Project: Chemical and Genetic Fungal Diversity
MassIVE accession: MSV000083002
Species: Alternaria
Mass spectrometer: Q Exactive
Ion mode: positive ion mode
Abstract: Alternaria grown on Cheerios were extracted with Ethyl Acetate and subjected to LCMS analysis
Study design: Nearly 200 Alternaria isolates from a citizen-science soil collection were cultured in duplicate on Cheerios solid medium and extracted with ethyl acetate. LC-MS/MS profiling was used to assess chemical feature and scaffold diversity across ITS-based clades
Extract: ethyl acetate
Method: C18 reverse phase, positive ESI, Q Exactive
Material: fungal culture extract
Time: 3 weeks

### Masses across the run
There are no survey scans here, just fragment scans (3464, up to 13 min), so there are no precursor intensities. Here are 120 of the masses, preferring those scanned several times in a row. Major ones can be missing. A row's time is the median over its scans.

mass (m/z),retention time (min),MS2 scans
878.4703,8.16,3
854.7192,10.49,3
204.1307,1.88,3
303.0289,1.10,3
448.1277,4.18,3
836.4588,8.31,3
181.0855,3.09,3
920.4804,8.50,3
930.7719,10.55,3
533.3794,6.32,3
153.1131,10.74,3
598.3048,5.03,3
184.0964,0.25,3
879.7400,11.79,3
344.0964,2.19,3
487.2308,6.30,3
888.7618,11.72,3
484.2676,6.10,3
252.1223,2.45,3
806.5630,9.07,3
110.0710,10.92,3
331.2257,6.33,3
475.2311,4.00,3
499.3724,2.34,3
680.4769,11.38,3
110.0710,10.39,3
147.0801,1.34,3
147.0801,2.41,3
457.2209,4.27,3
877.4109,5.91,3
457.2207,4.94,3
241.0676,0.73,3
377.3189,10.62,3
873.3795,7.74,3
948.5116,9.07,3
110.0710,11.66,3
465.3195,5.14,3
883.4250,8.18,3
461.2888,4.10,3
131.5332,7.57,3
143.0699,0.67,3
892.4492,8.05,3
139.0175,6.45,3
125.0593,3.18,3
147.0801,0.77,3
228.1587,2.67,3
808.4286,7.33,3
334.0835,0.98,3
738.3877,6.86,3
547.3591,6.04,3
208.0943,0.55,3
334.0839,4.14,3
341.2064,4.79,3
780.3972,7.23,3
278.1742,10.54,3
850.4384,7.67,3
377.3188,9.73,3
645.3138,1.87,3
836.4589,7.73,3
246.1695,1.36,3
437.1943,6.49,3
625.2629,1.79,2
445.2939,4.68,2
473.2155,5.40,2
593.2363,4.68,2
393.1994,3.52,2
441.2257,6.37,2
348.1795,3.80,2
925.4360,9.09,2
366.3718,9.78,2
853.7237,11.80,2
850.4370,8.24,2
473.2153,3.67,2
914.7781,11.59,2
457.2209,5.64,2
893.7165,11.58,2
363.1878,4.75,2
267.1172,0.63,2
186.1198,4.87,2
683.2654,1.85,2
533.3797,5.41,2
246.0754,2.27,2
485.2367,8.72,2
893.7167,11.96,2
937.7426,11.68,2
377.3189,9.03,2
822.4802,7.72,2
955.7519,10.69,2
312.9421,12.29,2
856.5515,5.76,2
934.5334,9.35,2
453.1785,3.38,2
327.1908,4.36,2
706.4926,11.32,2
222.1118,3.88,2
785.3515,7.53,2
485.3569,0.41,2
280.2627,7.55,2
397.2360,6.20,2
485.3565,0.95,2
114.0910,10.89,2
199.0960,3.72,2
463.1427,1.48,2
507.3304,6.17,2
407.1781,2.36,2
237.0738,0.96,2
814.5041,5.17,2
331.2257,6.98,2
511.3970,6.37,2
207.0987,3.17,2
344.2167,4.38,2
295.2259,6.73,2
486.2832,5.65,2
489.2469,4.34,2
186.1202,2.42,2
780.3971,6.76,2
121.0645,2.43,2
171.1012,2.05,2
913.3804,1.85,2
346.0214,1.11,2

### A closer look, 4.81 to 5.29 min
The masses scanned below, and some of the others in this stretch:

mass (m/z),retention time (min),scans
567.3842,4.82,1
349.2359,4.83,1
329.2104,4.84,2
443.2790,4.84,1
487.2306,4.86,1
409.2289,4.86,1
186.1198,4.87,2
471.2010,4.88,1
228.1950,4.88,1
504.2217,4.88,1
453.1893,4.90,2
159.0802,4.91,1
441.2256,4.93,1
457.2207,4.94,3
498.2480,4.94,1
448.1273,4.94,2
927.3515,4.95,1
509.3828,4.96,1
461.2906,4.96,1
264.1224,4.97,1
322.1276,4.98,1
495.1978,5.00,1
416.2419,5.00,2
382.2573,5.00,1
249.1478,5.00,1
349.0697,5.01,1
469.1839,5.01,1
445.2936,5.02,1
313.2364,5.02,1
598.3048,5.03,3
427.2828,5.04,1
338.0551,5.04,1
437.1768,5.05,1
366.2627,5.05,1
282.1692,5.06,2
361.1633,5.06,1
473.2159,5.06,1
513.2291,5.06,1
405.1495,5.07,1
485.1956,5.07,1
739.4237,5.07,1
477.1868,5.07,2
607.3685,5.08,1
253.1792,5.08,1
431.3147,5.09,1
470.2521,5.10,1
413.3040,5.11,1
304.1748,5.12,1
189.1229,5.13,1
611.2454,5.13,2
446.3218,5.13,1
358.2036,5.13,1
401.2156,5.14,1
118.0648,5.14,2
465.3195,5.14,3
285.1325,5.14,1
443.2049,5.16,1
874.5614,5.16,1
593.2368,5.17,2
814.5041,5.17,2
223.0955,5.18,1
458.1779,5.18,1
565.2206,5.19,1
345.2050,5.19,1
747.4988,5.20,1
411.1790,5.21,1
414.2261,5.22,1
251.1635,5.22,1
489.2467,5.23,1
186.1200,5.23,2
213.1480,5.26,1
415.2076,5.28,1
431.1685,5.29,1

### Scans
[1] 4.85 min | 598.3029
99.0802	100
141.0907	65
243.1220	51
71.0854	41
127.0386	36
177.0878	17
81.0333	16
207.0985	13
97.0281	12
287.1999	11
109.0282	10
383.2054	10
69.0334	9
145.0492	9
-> Likely formula C26H44O14 ([M+NH4]+, ion C26H48NO14+).
Peaks: 287.1999 C19H27O2+ | 243.1220 C12H19O5+ | 145.0492 C6H9O4+ | 141.0907 C8H13O2+ | 127.0386 C6H7O3+ | 109.0282 C6H5O2+ | 99.0802 C6H11O+ | 97.0281 C5H5O2+ | 81.0333 C5H5O+ | 71.0854 C5H11+ | 69.0334 C4H5O+

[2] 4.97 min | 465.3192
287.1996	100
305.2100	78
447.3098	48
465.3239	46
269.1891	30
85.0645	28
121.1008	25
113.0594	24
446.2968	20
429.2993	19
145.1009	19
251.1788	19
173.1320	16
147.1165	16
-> The ion is C27H45O6+.
Peaks: 465.3239 C27H45O6+ (precursor) | 447.3098 C27H43O5+ (loss of H2O) | 429.2993 C27H41O4+ (loss of 2 H2O) | 305.2100 C19H29O3+ | 287.1996 C19H27O2+ | 251.1788 C19H23+ | 173.1320 C13H17+ | 147.1165 C11H15+ | 145.1009 C11H13+ | 121.1008 C9H13+ | 113.0594 C6H9O2+ | 85.0645 C5H9O+

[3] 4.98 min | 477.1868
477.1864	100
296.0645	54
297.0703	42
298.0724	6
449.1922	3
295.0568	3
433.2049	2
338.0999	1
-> Ion formula probably C26H30NaO7+. This ion alone may not settle the call.
Peaks: 477.1864 C26H30NaO7+ (precursor) | 449.1922 C25H30NaO6+ (loss of CO) | 296.0645 C15H13NaO5+• | 295.0568 C15H12NaO5+

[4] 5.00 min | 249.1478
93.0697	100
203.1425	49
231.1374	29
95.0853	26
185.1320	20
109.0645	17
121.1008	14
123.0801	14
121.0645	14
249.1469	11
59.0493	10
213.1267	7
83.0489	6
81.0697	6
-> The ion is C15H21O3+.
Peaks: 249.1469 C15H21O3+ (precursor) | 231.1374 C15H19O2+ (loss of H2O) | 213.1267 C15H17O+ (loss of 2 H2O) | 203.1425 C14H19O+ (loss of CH2O2) | 185.1320 C14H17+ (loss of CH2O2 + H2O) | 123.0801 C8H11O+ | 121.1008 C9H13+ | 121.0645 C8H9O+ | 109.0645 C7H9O+ | 95.0853 C7H11+ | 93.0697 C7H9+ | 83.0489 C5H7O+ | 81.0697 C6H9+ | 59.0493 C3H7O+

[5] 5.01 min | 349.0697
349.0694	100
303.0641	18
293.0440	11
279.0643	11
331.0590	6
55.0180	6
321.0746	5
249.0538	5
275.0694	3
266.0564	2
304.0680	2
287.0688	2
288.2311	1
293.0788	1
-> The ion is C20H13O6+.
Peaks: 349.0694 C20H13O6+ (precursor) | 331.0590 C20H11O5+ (loss of H2O) | 321.0746 C19H13O5+ (loss of CO) | 303.0641 C19H11O4+ (loss of CH2O2) | 293.0440 C17H9O5+ (loss of C3H4O) | 287.0688 C19H11O3+ (loss of CH2O3) | 279.0643 C17H11O4+ (loss of C3H2O2) | 275.0694 C18H11O3+ (loss of C2H2O3) | 266.0564 C16H10O4+• | 249.0538 C16H9O3+ | 55.0180 C3H3O+

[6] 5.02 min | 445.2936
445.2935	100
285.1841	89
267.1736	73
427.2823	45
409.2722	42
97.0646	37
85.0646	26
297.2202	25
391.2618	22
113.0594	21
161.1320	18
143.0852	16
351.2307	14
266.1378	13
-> The ion is C27H41O5+.
Peaks: 445.2935 C27H41O5+ (precursor) | 427.2823 C27H39O4+ (loss of H2O) | 409.2722 C27H37O3+ (loss of 2 H2O) | 391.2618 C27H35O2+ (loss of 3 H2O) | 351.2307 C24H31O2+ | 297.2202 C21H29O+ | 285.1841 C19H25O2+ | 267.1736 C19H23O+ | 161.1320 C12H17+ | 143.0852 C11H11+ | 113.0594 C6H9O2+ | 97.0646 C6H9O+ | 85.0646 C5H9O+

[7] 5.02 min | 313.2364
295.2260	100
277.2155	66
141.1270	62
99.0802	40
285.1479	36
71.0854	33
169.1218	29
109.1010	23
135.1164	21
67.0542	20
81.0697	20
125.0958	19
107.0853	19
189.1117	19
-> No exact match. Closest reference: FA 18:2;O ([M+H]+ 297.2424), shifted by +15.9949 (+O). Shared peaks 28, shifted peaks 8. Ion C18H33O4+, neutral C18H32O4. The formula is firmer than the structure.
Peaks: 295.2260 C18H31O3+ (loss of H2O) | 277.2155 C18H29O2+ (loss of 2 H2O) | 169.1218 C10H17O2+ | 135.1164 C10H15+ | 125.0958 C8H13O+ | 109.1010 C8H13+ | 107.0853 C8H11+ | 99.0802 C6H11O+ | 81.0697 C6H9+ | 71.0854 C5H11+ | 67.0542 C5H7+

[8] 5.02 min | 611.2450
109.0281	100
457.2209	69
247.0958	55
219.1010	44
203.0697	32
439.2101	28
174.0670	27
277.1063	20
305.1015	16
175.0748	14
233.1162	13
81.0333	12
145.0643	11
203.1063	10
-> Fragments with one fitting formula: 109.0281 C6H5O2+, 81.0333 C5H5O+. Ranked ion formulas (unconfirmed): C33H39O11+ 0.33; C31H40NaO11+ 0.21; C28H39N2O13+ 0.16.

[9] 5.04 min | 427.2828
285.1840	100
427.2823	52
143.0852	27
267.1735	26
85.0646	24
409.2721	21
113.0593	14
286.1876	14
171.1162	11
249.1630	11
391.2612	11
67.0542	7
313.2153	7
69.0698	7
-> The ion is C27H39O4+.
Peaks: 427.2823 C27H39O4+ (precursor) | 409.2721 C27H37O3+ (loss of H2O) | 391.2612 C27H35O2+ (loss of 2 H2O) | 313.2153 C21H29O2+ | 285.1840 C19H25O2+ | 267.1735 C19H23O+ | 249.1630 C19H21+ | 171.1162 C13H15+ | 143.0852 C11H11+ | 113.0593 C6H9O2+ | 85.0646 C5H9O+ | 69.0698 C5H9+ | 67.0542 C5H7+

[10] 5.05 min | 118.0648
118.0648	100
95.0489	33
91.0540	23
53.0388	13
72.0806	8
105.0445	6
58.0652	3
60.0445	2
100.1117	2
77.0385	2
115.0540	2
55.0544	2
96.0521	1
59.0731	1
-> The ion is C8H8N+.

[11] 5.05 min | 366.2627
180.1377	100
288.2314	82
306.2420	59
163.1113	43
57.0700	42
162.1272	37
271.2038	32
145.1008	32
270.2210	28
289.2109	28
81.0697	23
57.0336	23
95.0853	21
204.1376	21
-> The ion is C21H36NO4+.
Peaks: 306.2420 C19H32NO2+ (loss of C2H4O2) | 288.2314 C19H30NO+ (loss of C2H6O3) | 270.2210 C19H28N+ | 204.1376 C13H18NO+ | 180.1377 C11H18NO+ | 163.1113 C11H15O+ | 162.1272 C11H16N+ | 145.1008 C11H13+ | 95.0853 C7H11+ | 81.0697 C6H9+ | 57.0700 C4H9+ | 57.0336 C3H5O+

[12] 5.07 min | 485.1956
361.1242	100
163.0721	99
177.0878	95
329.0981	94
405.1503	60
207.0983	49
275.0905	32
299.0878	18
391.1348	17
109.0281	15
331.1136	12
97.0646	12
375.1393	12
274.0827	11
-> Fragments with one fitting formula: 109.0281 C6H5O2+, 97.0646 C6H9O+.

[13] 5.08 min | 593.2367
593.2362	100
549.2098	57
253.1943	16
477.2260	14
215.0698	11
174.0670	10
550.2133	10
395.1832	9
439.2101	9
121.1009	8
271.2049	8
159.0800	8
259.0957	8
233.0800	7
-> Ranked ion formulas (unconfirmed): C33H37O10+ 0.84. Under C33H37O10+: peaks explained: 549.2098 C31H33O9+, 477.2260 C29H33O6+, 439.2101 C26H31O6+, 395.1832 C24H27O5+, 271.2049 C19H27O+, 259.0957 C15H15O4+, 253.1943 C19H25+, 233.0800 C13H13O4+, 215.0698 C13H11O3+, 159.0800 C11H11O+, 121.1009 C9H13+.

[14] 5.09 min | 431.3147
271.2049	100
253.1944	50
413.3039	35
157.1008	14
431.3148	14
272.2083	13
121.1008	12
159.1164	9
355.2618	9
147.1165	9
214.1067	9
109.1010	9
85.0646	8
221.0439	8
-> The ion is C27H43O4+.
Peaks: 431.3148 C27H43O4+ (precursor) | 413.3039 C27H41O3+ (loss of H2O) | 355.2618 C24H35O2+ (loss of C3H8O2) | 271.2049 C19H27O+ | 253.1944 C19H25+ | 159.1164 C12H15+ | 157.1008 C12H13+ | 147.1165 C11H15+ | 121.1008 C9H13+ | 109.1010 C8H13+ | 85.0646 C5H9O+

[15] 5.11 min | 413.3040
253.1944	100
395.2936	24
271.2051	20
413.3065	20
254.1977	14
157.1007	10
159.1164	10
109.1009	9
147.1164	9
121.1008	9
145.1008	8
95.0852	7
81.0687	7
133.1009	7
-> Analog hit: diosgenin | CC1CCC2(OC1)OC1CC3C4CC=C5CC(O)CCC5(C)C4CCC3(C)C1C2C | [M+H-H2O]+ | delta +15.9949 | +O. (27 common, 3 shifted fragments) Ion formula C27H41O3+. The formula is firmer than the structure.
Peaks: 413.3065 C27H41O3+ (precursor) | 395.2936 C27H39O2+ (loss of H2O) | 271.2051 C19H27O+ | 253.1944 C19H25+ | 159.1164 C12H15+ | 157.1007 C12H13+ | 147.1164 C11H15+ | 145.1008 C11H13+ | 133.1009 C10H13+ | 121.1008 C9H13+ | 109.1009 C8H13+ | 95.0852 C7H11+ | 81.0687 C6H9+

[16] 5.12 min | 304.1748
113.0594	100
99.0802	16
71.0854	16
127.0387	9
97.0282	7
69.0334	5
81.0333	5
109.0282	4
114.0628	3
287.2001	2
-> Likely formula C14H22O6 ([M+NH4]+, ion C14H26NO6+).
Peaks: 127.0387 C6H7O3+ | 113.0594 C6H9O2+ | 99.0802 C6H11O+ | 97.0282 C5H5O2+ | 81.0333 C5H5O+ | 71.0854 C5H11+ | 69.0334 C4H5O+
Chance of each structure for C14H22O6 [M+NH4]+: C=C(C)C(=O)OCCOCCOCCOC(=O)C(=C)C, p=24% | something else, p=76%

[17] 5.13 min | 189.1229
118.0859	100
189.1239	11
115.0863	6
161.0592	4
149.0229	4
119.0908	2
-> Likely formula C8H16N2O3 ([M+H]+, ion C8H17N2O3+).
Peaks: 189.1239 C8H17N2O3+ (precursor) | 118.0859 C5H12NO2+ (loss of C3H5NO) | 115.0863 C5H11N2O+ (loss of C3H6O2)
Chance of each structure for C8H16N2O3 [M+H]+: ethyl (2S)-2-[[(2S)-2-aminopropanoyl]amino]propanoate, CCOC(=O)C(C)NC(=O)C(C)N, p=31% | something else, p=69%

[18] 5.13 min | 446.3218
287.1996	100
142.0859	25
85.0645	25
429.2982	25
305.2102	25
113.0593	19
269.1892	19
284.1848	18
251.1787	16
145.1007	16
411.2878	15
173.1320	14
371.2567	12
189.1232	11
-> Ranked ion formulas (unconfirmed): C22H44N3O6+ 0.70. Top candidate: [M+H]+ of C22H43N3O6. Under C22H44N3O6+: peaks explained: 305.2102 C19H29O3+, 287.1996 C19H27O2+, 284.1848 C15H26NO4+, 269.1892 C19H25O+, 189.1232 C8H17N2O3+, 173.1320 C13H17+, 145.1007 C11H13+, 142.0859 C7H12NO2+, 113.0593 C6H9O2+, 85.0645 C5H9O+.

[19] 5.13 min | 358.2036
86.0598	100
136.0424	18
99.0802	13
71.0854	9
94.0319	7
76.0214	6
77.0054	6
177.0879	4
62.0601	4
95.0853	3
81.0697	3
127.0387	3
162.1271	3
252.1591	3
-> Ion formula probably C18H32NO4S+.
Peaks: 136.0424 C4H10NO2S+ | 99.0802 C6H11O+ | 94.0319 C2H8NOS+ | 86.0598 C4H8NO+ | 77.0054 C2H5OS+ | 76.0214 C2H6NS+ | 71.0854 C5H11+

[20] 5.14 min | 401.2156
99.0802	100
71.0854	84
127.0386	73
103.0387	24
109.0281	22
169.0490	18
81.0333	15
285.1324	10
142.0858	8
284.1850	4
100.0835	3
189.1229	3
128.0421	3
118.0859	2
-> Likely formula C20H32O8 ([M+H]+, ion C20H33O8+).
Peaks: 285.1324 C14H21O6+ | 169.0490 C8H9O4+ | 127.0386 C6H7O3+ | 109.0281 C6H5O2+ | 103.0387 C4H7O3+ | 99.0802 C6H11O+ | 81.0333 C5H5O+ | 71.0854 C5H11+

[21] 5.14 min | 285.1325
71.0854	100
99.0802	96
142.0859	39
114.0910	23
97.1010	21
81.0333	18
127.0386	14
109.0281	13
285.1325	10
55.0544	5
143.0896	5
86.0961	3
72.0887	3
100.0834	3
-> The ion is C14H21O6+. Possibly formed in the source.
Peaks: 285.1325 C14H21O6+ (precursor) | 127.0386 C6H7O3+ | 109.0281 C6H5O2+ | 99.0802 C6H11O+ | 97.1010 C7H13+ | 81.0333 C5H5O+ | 71.0854 C5H11+ | 55.0544 C4H7+

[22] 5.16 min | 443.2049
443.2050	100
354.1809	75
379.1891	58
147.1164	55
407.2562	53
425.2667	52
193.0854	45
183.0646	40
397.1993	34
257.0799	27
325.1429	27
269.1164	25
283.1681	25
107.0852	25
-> Ion formula probably C25H31O7+.
Peaks: 443.2050 C25H31O7+ (precursor) | 397.1993 C24H29O5+ (loss of CH2O2) | 379.1891 C24H27O4+ (loss of CH2O2 + H2O) | 354.1809 C22H26O4+• | 325.1429 C20H21O4+ | 283.1681 C19H23O2+ | 269.1164 C17H17O3+ | 257.0799 C15H13O4+ | 193.0854 C11H13O3+ | 183.0646 C9H11O4+ | 147.1164 C11H15+ | 107.0852 C8H11+

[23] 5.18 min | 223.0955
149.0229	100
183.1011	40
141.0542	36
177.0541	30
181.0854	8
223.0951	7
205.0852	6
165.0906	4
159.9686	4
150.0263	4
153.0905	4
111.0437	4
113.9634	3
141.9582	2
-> The ion is C12H15O4+.
Peaks: 223.0951 C12H15O4+ (precursor) | 205.0852 C12H13O3+ (loss of H2O) | 181.0854 C10H13O3+ (loss of C2H2O) | 177.0541 C10H9O3+ (loss of C2H6O) | 165.0906 C10H13O2+ (loss of C2H2O2) | 149.0229 C8H5O3+ (loss of C4H10O) | 141.0542 C7H9O3+ (loss of C5H6O)

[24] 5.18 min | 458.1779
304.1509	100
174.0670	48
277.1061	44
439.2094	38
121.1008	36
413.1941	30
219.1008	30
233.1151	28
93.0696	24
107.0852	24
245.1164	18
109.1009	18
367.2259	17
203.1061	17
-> Fragments with one fitting formula: 121.1008 C9H13+, 109.1009 C8H13+, 107.0852 C8H11+, 93.0696 C7H9+.

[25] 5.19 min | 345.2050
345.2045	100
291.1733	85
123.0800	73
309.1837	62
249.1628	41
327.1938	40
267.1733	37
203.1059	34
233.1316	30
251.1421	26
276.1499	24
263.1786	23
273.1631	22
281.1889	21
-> The ion is C21H29O4+.
Peaks: 345.2045 C21H29O4+ (precursor) | 327.1938 C21H27O3+ (loss of H2O) | 309.1837 C21H25O2+ (loss of 2 H2O) | 291.1733 C21H23O+ (loss of 3 H2O) | 281.1889 C20H25O+ (loss of CH2O2 + H2O) | 276.1499 C20H20O+• | 273.1631 C21H21+ | 267.1733 C19H23O+ (loss of C2H6O3) | 263.1786 C20H23+ | 251.1421 C18H19O+ | 249.1628 C19H21+ | 233.1316 C18H17+ | 203.1059 C13H15O2+ | 123.0800 C8H11O+

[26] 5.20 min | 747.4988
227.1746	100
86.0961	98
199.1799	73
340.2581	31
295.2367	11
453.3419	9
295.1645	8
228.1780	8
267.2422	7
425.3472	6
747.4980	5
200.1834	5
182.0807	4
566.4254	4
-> Likely formula C39H66N6O8 ([M+H]+, ion C39H67N6O8+). Likely class: Polypeptides.
Peaks: 747.4980 C39H67N6O8+ (precursor) | 425.3472 C23H45N4O3+ | 340.2581 C18H34N3O3+ | 295.2367 C17H31N2O2+ | 295.1645 C15H23N2O4+ | 267.2422 C16H31N2O+ | 227.1746 C12H23N2O2+ | 199.1799 C11H23N2O+ | 182.0807 C9H12NO3+ | 86.0961 C5H12N+

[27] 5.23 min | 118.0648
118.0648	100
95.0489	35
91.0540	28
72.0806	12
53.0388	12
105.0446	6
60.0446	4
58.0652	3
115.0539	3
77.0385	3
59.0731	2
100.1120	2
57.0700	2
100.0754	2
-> The ion is C8H8N+. This scan alone may not settle the call.

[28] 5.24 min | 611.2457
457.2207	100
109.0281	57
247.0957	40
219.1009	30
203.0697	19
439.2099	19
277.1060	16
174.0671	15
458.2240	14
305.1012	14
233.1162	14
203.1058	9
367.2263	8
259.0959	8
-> Ion formula probably C33H39O11+. This scan alone may not settle the call.
Peaks: 457.2207 C26H33O7+ | 439.2099 C26H31O6+ | 367.2263 C24H31O3+ | 305.1012 C16H17O6+ | 277.1060 C15H17O5+ | 259.0959 C15H15O4+ | 247.0957 C14H15O4+ | 233.1162 C14H17O3+ | 219.1009 C13H15O3+ | 203.1058 C13H15O2+ | 203.0697 C12H11O3+ | 174.0671 C11H10O2+• | 109.0281 C6H5O2+

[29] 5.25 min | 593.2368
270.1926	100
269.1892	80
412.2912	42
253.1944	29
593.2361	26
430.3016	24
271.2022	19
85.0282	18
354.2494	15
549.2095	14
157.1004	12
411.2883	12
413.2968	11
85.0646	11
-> Fragments with one fitting formula: 157.1004 C12H13+, 85.0646 C5H9O+, 85.0282 C4H5O2+.

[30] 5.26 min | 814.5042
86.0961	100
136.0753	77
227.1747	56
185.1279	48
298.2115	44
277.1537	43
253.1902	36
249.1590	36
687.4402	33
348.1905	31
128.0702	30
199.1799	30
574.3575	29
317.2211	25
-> Fragments with one fitting formula: 136.0753 C8H10NO+, 128.0702 C6H10NO2+, 86.0961 C5H12N+.

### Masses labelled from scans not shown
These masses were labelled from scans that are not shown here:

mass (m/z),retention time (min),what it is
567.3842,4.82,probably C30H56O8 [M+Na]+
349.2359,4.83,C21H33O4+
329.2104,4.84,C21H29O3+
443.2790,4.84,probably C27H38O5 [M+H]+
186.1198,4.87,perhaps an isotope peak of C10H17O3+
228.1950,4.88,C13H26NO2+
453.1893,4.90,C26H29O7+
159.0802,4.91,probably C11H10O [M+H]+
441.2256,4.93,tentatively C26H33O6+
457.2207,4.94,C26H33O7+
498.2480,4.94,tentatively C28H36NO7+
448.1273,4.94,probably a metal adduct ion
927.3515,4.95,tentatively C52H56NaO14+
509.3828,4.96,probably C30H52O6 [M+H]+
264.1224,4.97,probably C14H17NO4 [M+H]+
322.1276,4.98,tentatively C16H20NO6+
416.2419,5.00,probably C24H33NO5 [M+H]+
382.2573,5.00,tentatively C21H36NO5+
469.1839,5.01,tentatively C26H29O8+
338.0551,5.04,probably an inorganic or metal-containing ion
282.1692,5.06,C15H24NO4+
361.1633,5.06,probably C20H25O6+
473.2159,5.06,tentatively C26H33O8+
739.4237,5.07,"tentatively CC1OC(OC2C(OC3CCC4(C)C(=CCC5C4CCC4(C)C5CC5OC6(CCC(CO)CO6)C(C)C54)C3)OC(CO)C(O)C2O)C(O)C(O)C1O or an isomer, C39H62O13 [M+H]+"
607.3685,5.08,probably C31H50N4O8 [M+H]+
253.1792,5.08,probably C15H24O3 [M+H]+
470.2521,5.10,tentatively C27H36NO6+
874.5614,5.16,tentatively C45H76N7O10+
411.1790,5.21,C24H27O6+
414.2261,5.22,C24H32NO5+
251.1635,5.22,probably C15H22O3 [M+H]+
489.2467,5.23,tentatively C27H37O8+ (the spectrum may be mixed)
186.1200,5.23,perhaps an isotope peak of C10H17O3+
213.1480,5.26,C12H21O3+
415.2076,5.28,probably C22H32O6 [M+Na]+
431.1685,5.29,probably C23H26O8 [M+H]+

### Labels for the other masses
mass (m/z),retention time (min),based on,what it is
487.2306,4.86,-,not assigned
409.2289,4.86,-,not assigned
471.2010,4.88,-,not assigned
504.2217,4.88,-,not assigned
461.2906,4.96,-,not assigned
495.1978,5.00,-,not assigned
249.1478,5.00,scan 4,C15H21O3+
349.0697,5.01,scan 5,C20H13O6+
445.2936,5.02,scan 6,C27H41O5+
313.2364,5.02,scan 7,probably C18H32O4 [M+H]+
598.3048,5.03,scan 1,probably C26H44O14 [M+NH4]+
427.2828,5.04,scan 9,C27H39O4+
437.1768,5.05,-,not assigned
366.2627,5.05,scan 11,C21H36NO4+
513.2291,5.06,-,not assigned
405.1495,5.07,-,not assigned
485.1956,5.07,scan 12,not assigned
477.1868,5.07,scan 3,tentatively C26H30NaO7+
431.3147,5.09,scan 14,C27H43O4+
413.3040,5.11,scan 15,C27H41O3+
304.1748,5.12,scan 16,probably C14H22O6 [M+NH4]+
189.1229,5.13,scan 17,probably C8H16N2O3 [M+H]+
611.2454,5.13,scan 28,tentatively C33H39O11+
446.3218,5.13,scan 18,not assigned
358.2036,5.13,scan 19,tentatively C18H32NO4S+
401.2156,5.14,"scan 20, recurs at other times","probably C20H32O8 [M+H]+ (perhaps background, or a peak's tail)"
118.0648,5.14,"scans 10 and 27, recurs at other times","probably C8H8N+ (perhaps background, or a peak's tail)"
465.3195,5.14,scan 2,C27H45O6+
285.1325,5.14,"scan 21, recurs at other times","probably C14H21O6+ (perhaps background, or a peak's tail)"
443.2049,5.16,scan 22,tentatively C25H31O7+
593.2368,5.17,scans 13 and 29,not assigned
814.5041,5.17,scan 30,not assigned
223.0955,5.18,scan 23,C12H15O4+
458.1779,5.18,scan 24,not assigned
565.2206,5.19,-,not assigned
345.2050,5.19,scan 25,C21H29O4+
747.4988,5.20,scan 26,probably C39H66N6O8 [M+H]+